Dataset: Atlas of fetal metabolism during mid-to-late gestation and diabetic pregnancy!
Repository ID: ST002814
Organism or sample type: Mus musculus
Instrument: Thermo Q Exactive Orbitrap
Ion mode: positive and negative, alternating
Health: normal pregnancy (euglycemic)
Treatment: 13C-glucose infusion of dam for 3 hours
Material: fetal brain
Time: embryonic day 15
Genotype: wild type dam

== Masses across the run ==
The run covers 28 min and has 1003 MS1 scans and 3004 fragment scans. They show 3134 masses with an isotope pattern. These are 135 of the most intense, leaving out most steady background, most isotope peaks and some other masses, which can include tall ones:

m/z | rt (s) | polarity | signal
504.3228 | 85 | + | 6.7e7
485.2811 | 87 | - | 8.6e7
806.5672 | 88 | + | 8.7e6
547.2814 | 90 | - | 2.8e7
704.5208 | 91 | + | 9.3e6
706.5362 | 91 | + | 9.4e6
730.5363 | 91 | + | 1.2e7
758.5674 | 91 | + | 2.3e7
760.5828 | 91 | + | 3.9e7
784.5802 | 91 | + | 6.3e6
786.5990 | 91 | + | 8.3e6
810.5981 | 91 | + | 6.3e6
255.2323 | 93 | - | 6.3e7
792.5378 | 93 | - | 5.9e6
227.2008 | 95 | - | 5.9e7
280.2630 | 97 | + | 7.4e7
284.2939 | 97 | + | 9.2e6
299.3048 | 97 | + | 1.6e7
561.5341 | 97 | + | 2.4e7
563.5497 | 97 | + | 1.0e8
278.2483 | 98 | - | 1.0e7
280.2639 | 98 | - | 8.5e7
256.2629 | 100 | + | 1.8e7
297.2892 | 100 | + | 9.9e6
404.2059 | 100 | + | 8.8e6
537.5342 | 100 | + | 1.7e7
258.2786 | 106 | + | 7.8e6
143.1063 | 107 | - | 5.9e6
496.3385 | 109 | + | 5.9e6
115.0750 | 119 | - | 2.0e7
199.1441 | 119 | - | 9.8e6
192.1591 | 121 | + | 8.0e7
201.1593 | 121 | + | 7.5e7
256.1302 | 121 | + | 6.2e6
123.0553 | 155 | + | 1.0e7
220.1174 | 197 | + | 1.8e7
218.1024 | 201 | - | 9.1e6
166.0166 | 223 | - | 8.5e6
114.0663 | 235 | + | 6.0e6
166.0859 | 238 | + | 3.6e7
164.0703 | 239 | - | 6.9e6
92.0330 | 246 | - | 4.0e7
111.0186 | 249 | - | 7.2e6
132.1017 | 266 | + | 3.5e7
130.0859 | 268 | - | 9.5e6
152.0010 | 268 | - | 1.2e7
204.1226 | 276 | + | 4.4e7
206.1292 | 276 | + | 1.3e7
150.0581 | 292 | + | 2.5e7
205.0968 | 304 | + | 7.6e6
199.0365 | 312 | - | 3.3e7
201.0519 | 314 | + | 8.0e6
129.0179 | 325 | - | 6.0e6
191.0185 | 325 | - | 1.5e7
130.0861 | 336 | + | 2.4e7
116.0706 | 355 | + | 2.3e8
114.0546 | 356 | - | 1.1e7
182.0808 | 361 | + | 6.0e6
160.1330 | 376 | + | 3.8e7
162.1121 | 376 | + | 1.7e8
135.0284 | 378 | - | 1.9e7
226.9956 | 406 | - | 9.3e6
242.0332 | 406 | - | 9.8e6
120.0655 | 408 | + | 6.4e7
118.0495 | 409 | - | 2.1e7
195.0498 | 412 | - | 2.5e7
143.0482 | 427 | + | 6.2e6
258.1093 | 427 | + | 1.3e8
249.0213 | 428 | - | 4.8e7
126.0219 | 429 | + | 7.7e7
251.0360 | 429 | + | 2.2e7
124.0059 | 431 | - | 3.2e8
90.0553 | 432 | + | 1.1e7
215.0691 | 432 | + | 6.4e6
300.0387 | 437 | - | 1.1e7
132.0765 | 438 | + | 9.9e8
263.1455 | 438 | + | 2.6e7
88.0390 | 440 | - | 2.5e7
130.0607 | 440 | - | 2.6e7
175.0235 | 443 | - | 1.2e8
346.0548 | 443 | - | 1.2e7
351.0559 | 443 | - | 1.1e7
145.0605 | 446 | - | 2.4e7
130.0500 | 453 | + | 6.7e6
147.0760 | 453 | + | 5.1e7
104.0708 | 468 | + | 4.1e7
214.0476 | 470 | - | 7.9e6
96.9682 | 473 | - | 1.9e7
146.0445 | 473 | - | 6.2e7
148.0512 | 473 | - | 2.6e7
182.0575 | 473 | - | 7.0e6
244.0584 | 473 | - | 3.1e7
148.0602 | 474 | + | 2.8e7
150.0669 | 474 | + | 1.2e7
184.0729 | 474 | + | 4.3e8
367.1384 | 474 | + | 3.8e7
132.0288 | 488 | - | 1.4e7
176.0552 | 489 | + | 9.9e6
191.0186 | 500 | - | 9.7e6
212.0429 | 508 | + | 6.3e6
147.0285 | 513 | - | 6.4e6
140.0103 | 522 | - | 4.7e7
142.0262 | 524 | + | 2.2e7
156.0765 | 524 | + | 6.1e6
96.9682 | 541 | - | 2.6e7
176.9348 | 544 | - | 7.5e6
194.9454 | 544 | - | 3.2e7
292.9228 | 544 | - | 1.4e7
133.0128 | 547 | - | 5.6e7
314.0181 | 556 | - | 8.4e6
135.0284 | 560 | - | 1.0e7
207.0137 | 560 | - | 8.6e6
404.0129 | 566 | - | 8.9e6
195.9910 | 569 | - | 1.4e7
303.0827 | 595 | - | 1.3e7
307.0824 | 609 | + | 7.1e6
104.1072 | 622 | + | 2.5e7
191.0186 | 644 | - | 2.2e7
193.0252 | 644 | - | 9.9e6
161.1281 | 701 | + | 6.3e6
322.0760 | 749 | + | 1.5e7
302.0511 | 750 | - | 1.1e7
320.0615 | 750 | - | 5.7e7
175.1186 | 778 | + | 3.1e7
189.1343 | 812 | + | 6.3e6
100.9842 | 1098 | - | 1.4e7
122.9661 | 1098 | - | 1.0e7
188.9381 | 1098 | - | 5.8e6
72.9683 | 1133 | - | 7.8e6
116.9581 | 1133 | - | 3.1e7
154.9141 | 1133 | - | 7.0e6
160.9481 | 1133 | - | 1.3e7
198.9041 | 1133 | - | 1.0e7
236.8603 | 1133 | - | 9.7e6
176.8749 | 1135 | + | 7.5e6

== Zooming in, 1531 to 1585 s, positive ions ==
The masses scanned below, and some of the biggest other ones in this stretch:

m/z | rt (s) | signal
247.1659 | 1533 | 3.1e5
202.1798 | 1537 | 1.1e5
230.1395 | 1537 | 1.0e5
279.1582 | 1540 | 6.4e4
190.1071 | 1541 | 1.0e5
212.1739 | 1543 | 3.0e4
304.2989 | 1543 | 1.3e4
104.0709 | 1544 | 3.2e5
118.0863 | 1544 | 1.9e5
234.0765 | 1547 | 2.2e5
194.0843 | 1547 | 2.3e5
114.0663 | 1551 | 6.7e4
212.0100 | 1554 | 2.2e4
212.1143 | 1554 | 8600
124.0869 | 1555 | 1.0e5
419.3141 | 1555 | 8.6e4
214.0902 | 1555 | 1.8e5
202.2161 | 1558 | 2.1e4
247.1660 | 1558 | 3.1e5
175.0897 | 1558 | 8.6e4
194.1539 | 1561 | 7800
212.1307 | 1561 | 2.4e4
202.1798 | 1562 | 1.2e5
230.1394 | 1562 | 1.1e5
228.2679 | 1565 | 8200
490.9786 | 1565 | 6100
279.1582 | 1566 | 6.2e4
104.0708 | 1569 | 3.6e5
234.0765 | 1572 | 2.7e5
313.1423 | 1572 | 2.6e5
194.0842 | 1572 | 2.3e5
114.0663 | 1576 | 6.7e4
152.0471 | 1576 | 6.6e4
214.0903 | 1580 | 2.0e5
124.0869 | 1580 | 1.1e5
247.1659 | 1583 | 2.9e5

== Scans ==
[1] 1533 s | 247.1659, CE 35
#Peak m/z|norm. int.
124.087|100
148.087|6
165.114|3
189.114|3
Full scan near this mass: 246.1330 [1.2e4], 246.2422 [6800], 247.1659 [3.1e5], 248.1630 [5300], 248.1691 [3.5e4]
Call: Ion formula probably C12H19N6+.
Peaks:
148.087 = C8H10N3+ (loss of C4H9N3)
124.087 = C6H10N3+

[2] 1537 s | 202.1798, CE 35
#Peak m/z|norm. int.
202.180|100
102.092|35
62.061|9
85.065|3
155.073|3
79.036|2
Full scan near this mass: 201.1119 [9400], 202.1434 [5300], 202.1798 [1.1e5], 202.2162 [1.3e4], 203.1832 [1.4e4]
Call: Likely 4-Hydroxy-1-(2-hydroxyethyl)-2,2,6,6-tetramethylpiperidine, CC1(C)CC(O)CC(C)(C)N1CCO (C11H23NO2, [M+H]+). Class: Piperidines.
Chance of each structure for C11H23NO2 [M+H]+:
4-Hydroxy-1-(2-hydroxyethyl)-2,2,6,6-tetramethylpiperidine, CC1(C)CC(O)CC(C)(C)N1CCO 78%
1-(2-hydroxyethyl)-2,2,5,6-tetramethylpiperidin-4-ol, CC1C(O)CC(C)(C)N(CCO)C1C 4%
1-(2-hydroxyethyl)-2,2,5,5-tetramethylpiperidin-4-ol, CC1(C)CN(CCO)C(C)(C)CC1O 4%
something else 14%
Peaks:
202.180 = C11H24NO2+ (precursor)
102.092 = C5H12NO+
85.065 = C5H9O+
62.061 = C2H8NO+

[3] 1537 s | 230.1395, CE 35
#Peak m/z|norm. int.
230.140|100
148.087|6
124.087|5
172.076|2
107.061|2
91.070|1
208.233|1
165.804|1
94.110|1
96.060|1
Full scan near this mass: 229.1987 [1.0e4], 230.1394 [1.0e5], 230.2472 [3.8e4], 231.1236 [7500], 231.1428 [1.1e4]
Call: The ion is C12H16N5+. This scan alone may not settle the call.
Peaks:
230.140 = C12H16N5+ (precursor)
148.087 = C8H10N3+ (loss of C4H6N2)
124.087 = C6H10N3+
107.061 = C6H7N2+

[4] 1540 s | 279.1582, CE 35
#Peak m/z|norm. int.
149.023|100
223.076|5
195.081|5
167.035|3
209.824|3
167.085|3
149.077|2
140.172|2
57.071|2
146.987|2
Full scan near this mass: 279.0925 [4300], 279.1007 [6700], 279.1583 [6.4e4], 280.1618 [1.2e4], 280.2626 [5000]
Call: Tentatively MEHP, CCCCC(CC)COC(=O)c1ccccc1C(=O)O (C16H22O4, [M+H]+). Class: Benzene and substituted derivatives.
Chance of each structure for C16H22O4 [M+H]+:
MEHP, CCCCC(CC)COC(=O)c1ccccc1C(=O)O 64%
Octyl hydrogen phthalate, CCCCCCCCOC(=O)c1ccccc1C(=O)O 4%
something else 32%
Peaks:
195.081 = C14H11O+
149.023 = C8H5O3+

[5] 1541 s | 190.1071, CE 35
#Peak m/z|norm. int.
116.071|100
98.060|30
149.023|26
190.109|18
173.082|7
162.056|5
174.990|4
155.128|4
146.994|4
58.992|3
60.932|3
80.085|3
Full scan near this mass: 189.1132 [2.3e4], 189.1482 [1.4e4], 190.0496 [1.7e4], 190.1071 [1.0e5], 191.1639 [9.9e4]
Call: The ion is C8H16NO4+. Class: Carboxylic acids and derivatives. This scan alone may not settle the call.
Peaks:
190.109 = C8H16NO4+ (precursor)
116.071 = C5H10NO2+ (loss of C3H6O2)
98.060 = C5H8NO+ (loss of C3H8O3)

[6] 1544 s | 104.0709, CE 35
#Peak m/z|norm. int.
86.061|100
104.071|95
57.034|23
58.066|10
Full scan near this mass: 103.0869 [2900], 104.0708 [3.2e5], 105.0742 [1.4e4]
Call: Tentatively 3-aminoisobutanoic acid, CC(CN)C(=O)O (C4H9NO2, [M+H]+).
Chance of each structure for C4H9NO2 [M+H]+:
3-aminoisobutanoic acid, CC(CN)C(=O)O 62%
something else 38%
Peaks:
104.071 = C4H10NO2+ (precursor)
86.061 = C4H8NO+ (loss of H2O)
58.066 = C3H8N+ (loss of CH2O2)
57.034 = C3H5O+ (loss of CH5NO)

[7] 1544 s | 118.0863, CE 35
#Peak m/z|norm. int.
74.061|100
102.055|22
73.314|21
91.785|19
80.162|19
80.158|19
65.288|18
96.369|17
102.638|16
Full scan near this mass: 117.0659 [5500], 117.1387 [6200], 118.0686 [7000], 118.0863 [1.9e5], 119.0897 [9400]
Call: The ion is C5H12NO2+. Much of the strong signal is not assigned to this ion.

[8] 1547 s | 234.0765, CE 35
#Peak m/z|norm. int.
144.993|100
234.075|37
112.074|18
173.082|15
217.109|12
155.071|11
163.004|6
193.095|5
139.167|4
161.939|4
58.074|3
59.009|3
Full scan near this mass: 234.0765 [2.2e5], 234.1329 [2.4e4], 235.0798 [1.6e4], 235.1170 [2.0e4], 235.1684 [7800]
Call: C7H17NNaO4S+; most likely C7H17NO4S as [M+Na]+. No structure assigned. Class: Organic sulfonic acids and derivatives. This scan alone may not settle the call.
Chance of each structure for C7H17NO4S [M+Na]+:
C[N+](C)(CCO)CCCS(=O)(=O)[O-] 43%
something else 57%
Peaks:
234.075 = C7H17NNaO4S+ (precursor)
163.004 = C3H8NaO4S+ (loss of C4H9N)
144.993 = C3H6NaO3S+ (loss of C4H11NO)

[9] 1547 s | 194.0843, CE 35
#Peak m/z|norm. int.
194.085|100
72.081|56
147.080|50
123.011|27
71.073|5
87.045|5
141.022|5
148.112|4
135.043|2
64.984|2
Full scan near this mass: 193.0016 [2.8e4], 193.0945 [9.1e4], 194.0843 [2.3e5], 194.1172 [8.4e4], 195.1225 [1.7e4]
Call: C7H16NO3S+; most likely C7H17NO4S as [M+H-H2O]+. No structure assigned. This scan alone may not settle the call.
Chance of each structure for C7H17NO4S [M+H-H2O]+:
3-[2-hydroxypropyl(methyl)amino]propane-1-sulfonic acid, CC(O)CN(C)CCCS(=O)(=O)O 32%
something else 68%
Peaks:
194.085 = C7H16NO3S+ (precursor)
123.011 = C3H7O3S+ (loss of C4H9N)
87.045 = C4H7O2+
72.081 = C4H10N+

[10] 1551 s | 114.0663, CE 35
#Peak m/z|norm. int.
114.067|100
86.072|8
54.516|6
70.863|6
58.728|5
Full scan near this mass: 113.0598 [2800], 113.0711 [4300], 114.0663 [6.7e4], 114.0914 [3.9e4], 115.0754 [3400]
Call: The ion is C4H8N3O+. This scan alone may not settle the call.

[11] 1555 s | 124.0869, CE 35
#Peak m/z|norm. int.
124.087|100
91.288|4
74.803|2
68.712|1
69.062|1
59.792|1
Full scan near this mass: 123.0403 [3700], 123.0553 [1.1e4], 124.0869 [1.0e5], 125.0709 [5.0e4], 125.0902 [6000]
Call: The ion is C6H10N3+. This scan alone may not settle the call.

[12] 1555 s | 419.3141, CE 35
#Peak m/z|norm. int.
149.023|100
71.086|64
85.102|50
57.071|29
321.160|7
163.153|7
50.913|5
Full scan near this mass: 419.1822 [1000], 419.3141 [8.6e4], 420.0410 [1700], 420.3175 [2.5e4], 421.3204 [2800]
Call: Candidate ion formulas, none certain: C26H43O4+, score 0.82. If C26H43O4+: peaks explained: 149.023 C8H5O3+, 85.102 C6H13+, 71.086 C5H11+, 57.071 C4H9+. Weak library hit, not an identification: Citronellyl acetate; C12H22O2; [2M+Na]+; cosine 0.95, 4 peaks.

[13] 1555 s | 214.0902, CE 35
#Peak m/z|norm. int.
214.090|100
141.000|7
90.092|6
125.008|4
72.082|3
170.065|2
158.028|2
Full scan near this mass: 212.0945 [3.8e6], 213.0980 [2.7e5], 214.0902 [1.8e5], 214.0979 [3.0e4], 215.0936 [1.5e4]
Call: Ion formula probably C7H18NO4S+. What was isolated is the M+2 isotope of that ion.

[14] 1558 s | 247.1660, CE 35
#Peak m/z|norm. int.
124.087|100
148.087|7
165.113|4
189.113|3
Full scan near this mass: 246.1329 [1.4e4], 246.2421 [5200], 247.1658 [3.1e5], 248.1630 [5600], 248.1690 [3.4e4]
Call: Ion formula probably C12H19N6+.
Peaks:
165.113 = C8H13N4+ (loss of C4H6N2)
148.087 = C8H10N3+ (loss of C4H9N3)
124.087 = C6H10N3+

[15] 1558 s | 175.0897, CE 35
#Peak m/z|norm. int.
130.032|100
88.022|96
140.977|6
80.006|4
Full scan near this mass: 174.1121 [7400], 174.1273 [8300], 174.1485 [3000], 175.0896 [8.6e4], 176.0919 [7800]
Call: C7H15N2OS+; most likely C7H14N2OS as [M+H]+. No structure assigned. This scan alone may not settle the call.
Chance of each structure for C7H14N2OS [M+H]+:
N,N-dimethylmorpholine-4-carbothioamide, CN(C)C(=S)N1CCOCC1 29%
1,1,3-trimethyl-3-(2-oxopropyl)thiourea, CC(=O)CN(C)C(=S)N(C)C 5%
N-ethyl-3-(ethylamino)-3-sulfanylidenepropanamide, CCNC(=O)CC(=S)NCC 3%
something else 63%
Peaks:
130.032 = C5H8NOS+ (loss of C2H7N)
88.022 = C3H6NS+ (loss of C4H9NO)

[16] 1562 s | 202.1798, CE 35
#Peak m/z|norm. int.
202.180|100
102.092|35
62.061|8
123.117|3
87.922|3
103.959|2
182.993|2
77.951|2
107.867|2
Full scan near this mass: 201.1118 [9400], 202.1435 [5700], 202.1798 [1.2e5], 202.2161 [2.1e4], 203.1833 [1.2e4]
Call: Likely 4-Hydroxy-1-(2-hydroxyethyl)-2,2,6,6-tetramethylpiperidine, CC1(C)CC(O)CC(C)(C)N1CCO (C11H23NO2, [M+H]+). Class: Piperidines.
Chance of each structure for C11H23NO2 [M+H]+:
4-Hydroxy-1-(2-hydroxyethyl)-2,2,6,6-tetramethylpiperidine, CC1(C)CC(O)CC(C)(C)N1CCO 76%
1-(2-hydroxyethyl)-2,2,5,6-tetramethylpiperidin-4-ol, CC1C(O)CC(C)(C)N(CCO)C1C 4%
1-(2-hydroxyethyl)-2,2,5,5-tetramethylpiperidin-4-ol, CC1(C)CN(CCO)C(C)(C)CC1O 4%
something else 16%
Peaks:
202.180 = C11H24NO2+ (precursor)
123.117 = C9H15+
102.092 = C5H12NO+
62.061 = C2H8NO+

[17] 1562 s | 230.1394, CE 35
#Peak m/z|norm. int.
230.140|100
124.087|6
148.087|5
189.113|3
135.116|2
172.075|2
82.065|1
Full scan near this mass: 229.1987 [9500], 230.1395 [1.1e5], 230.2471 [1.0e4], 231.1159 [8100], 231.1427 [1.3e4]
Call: The ion is C12H16N5+. Class: Diazines.
Peaks:
230.140 = C12H16N5+ (precursor)
189.113 = C10H13N4+ (loss of C2H3N)
172.075 = C9H8N4+•
148.087 = C8H10N3+ (loss of C4H6N2)
124.087 = C6H10N3+
82.065 = C5H8N+

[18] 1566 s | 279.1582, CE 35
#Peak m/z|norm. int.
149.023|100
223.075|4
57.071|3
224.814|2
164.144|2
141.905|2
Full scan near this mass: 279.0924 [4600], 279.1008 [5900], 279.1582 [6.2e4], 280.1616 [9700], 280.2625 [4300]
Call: C16H23O4+; most likely C16H22O4 as [M+H]+. No structure assigned. Class: Benzene and substituted derivatives.
Chance of each structure for C16H22O4 [M+H]+:
Dibutyl phthalate, CCCCOC(=O)c1ccccc1C(=O)OCCCC 29%
Diisobutyl phthalate, CC(C)COC(=O)c1ccccc1C(=O)OCC(C)C 8%
MEHP, CCCCC(CC)COC(=O)c1ccccc1C(=O)O 4%
Octyl hydrogen phthalate, CCCCCCCCOC(=O)c1ccccc1C(=O)O 4%
something else 55%
Peaks:
149.023 = C8H5O3+

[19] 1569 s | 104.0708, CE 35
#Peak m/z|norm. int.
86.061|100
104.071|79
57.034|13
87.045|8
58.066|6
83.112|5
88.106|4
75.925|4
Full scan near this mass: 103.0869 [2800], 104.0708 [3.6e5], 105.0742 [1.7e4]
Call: Tentatively 3-aminoisobutanoic acid, CC(CN)C(=O)O (C4H9NO2, [M+H]+).
Chance of each structure for C4H9NO2 [M+H]+:
3-aminoisobutanoic acid, CC(CN)C(=O)O 62%
something else 38%
Peaks:
104.071 = C4H10NO2+ (precursor)
87.045 = C4H7O2+ (loss of NH3)
86.061 = C4H8NO+ (loss of H2O)
58.066 = C3H8N+ (loss of CH2O2)
57.034 = C3H5O+ (loss of CH5NO)

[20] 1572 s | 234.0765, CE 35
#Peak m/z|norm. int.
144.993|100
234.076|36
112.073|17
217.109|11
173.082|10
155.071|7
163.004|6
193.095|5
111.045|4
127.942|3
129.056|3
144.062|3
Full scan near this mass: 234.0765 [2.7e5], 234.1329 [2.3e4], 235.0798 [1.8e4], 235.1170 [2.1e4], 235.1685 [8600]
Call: Tentatively C[N+](C)(CCO)CCCS(=O)(=O)[O-] (C7H17NO4S, [M+Na]+). Class: Organic sulfonic acids and derivatives.
Chance of each structure for C7H17NO4S [M+Na]+:
C[N+](C)(CCO)CCCS(=O)(=O)[O-] 59%
something else 41%
Peaks:
234.076 = C7H17NNaO4S+ (precursor)
163.004 = C3H8NaO4S+ (loss of C4H9N)
144.993 = C3H6NaO3S+ (loss of C4H11NO)
112.073 = C4H11NNaO+

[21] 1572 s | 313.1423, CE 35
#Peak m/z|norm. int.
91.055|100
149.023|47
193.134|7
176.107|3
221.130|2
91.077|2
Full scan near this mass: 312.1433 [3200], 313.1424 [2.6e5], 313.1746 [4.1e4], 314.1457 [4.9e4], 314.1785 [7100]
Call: [M+H]+ of C19H20O4; probably Benzyl butyl phthalate, CCCCOC(=O)c1ccccc1C(=O)OCc1ccccc1 or a near isomer. Class: Benzene and substituted derivatives.
Peaks:
149.023 = C8H5O3+
91.055 = C7H7+

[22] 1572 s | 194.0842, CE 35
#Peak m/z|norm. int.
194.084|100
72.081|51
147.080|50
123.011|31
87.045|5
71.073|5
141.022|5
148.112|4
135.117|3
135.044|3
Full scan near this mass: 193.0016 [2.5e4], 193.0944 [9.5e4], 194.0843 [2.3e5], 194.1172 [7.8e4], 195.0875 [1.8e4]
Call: C7H16NO3S+; most likely C7H17NO4S as [M+H-H2O]+. No structure assigned. This scan alone may not settle the call.
Chance of each structure for C7H17NO4S [M+H-H2O]+:
3-[2-hydroxypropyl(methyl)amino]propane-1-sulfonic acid, CC(O)CN(C)CCCS(=O)(=O)O 32%
something else 68%
Peaks:
194.084 = C7H16NO3S+ (precursor)
123.011 = C3H7O3S+ (loss of C4H9N)
87.045 = C4H7O2+
72.081 = C4H10N+

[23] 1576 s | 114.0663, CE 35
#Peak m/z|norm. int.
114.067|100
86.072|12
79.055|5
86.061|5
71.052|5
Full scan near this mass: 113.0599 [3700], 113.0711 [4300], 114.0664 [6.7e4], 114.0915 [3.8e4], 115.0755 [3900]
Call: Ion formula probably C4H8N3O+.

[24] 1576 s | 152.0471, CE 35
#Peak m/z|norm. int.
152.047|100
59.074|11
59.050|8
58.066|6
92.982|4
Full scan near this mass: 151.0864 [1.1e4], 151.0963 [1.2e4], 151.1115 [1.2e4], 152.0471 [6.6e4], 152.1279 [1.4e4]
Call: The ion is C6H11KNO+. Another ion of the same compound would help confirm this.
Peaks:
152.047 = C6H11KNO+ (precursor)
59.050 = C3H7O+ (loss of C3H4KN)
58.066 = C3H8N+ (loss of C3H3KO)

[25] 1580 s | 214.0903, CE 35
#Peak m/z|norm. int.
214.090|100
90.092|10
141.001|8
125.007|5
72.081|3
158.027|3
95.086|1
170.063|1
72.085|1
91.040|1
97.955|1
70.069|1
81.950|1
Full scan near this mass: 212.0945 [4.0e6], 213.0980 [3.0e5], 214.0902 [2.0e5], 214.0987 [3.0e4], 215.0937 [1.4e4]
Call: Ion formula probably C7H18NO4S+. What was isolated is the M+2 isotope of that ion.

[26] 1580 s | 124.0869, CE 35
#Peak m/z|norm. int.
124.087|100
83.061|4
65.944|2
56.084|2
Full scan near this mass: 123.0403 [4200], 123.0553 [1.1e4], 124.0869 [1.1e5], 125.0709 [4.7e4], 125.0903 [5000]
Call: Ion formula probably C6H10N3+.
Peaks:
124.087 = C6H10N3+ (precursor)
83.061 = C4H7N2+ (loss of C2H3N)

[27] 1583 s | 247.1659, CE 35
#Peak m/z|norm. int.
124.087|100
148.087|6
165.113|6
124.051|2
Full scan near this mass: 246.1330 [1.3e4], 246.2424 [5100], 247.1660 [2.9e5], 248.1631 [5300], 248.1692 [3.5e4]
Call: Ion formula probably C12H19N6+.
Peaks:
165.113 = C8H13N4+ (loss of C4H6N2)
148.087 = C8H10N3+ (loss of C4H9N3)
124.087 = C6H10N3+

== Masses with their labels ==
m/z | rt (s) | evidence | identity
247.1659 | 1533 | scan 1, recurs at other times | tentatively C12H19N6+ (perhaps background, or a peak's tail)
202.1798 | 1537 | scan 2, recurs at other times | likely 4-Hydroxy-1-(2-hydroxyethyl)-2,2,6,6-tetramethylpiperidine, C11H23NO2 [M+H]+, usually a lab contaminant (perhaps background, or a peak's tail)
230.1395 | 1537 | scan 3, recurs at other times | probably C12H16N5+ (perhaps background, or a peak's tail)
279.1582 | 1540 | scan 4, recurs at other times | tentatively MEHP, C16H22O4 [M+H]+, usually a lab contaminant (perhaps background, or a peak's tail)
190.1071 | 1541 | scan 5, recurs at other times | probably C8H16NO4+ (perhaps background, or a peak's tail)
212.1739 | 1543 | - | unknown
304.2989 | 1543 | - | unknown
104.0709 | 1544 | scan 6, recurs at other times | tentatively 3-aminoisobutanoic acid, C4H9NO2 [M+H]+ (perhaps background, or a peak's tail)
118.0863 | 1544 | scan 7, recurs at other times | probably C5H12NO2+ (the spectrum may be mixed) (perhaps background, or a peak's tail)
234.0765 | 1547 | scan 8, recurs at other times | probably C7H17NO4S [M+Na]+ (perhaps background, or a peak's tail)
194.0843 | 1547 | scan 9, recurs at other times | probably C7H17NO4S [M+H-H2O]+ (perhaps background, or a peak's tail)
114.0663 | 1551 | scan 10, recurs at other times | probably C4H8N3O+ (perhaps background, or a peak's tail)
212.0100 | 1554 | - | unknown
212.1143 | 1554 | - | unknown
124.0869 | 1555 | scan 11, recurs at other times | probably C6H10N3+ (perhaps background, or a peak's tail)
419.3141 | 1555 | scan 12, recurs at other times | unknown (perhaps background, or a peak's tail)
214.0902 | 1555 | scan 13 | perhaps an isotope peak of C7H18NO4S+
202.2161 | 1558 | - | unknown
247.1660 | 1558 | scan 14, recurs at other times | tentatively C12H19N6+ (perhaps background, or a peak's tail)
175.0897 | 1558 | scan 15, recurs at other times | probably C7H14N2OS [M+H]+ (perhaps background, or a peak's tail)
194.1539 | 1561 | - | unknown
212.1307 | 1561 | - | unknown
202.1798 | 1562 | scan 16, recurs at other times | likely 4-Hydroxy-1-(2-hydroxyethyl)-2,2,6,6-tetramethylpiperidine, C11H23NO2 [M+H]+, usually a lab contaminant (perhaps background, or a peak's tail)
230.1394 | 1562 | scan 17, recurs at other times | C12H16N5+ (perhaps background, or a peak's tail)
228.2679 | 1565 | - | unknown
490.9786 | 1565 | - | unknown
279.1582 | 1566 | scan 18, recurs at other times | probably C16H22O4 [M+H]+ (perhaps background, or a peak's tail)
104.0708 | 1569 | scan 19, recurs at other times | tentatively 3-aminoisobutanoic acid, C4H9NO2 [M+H]+ (perhaps background, or a peak's tail)
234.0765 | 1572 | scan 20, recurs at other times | tentatively C[N+](C)(CCO)CCCS(=O)(=O)[O-], C7H17NO4S [M+Na]+, usually a lab contaminant (perhaps background, or a peak's tail)
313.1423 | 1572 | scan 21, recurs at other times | likely Benzyl butyl phthalate or an isomer, C19H20O4 [M+H]+, usually a lab contaminant (perhaps background, or a peak's tail)
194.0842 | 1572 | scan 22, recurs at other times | probably C7H17NO4S [M+H-H2O]+ (perhaps background, or a peak's tail)
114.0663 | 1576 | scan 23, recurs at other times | tentatively C4H8N3O+ (perhaps background, or a peak's tail)
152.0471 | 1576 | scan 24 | probably C6H11KNO+
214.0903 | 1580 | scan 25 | perhaps an isotope peak of C7H18NO4S+
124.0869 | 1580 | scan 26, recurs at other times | tentatively C6H10N3+ (perhaps background, or a peak's tail)
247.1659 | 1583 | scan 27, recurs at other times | tentatively C12H19N6+ (perhaps background, or a peak's tail)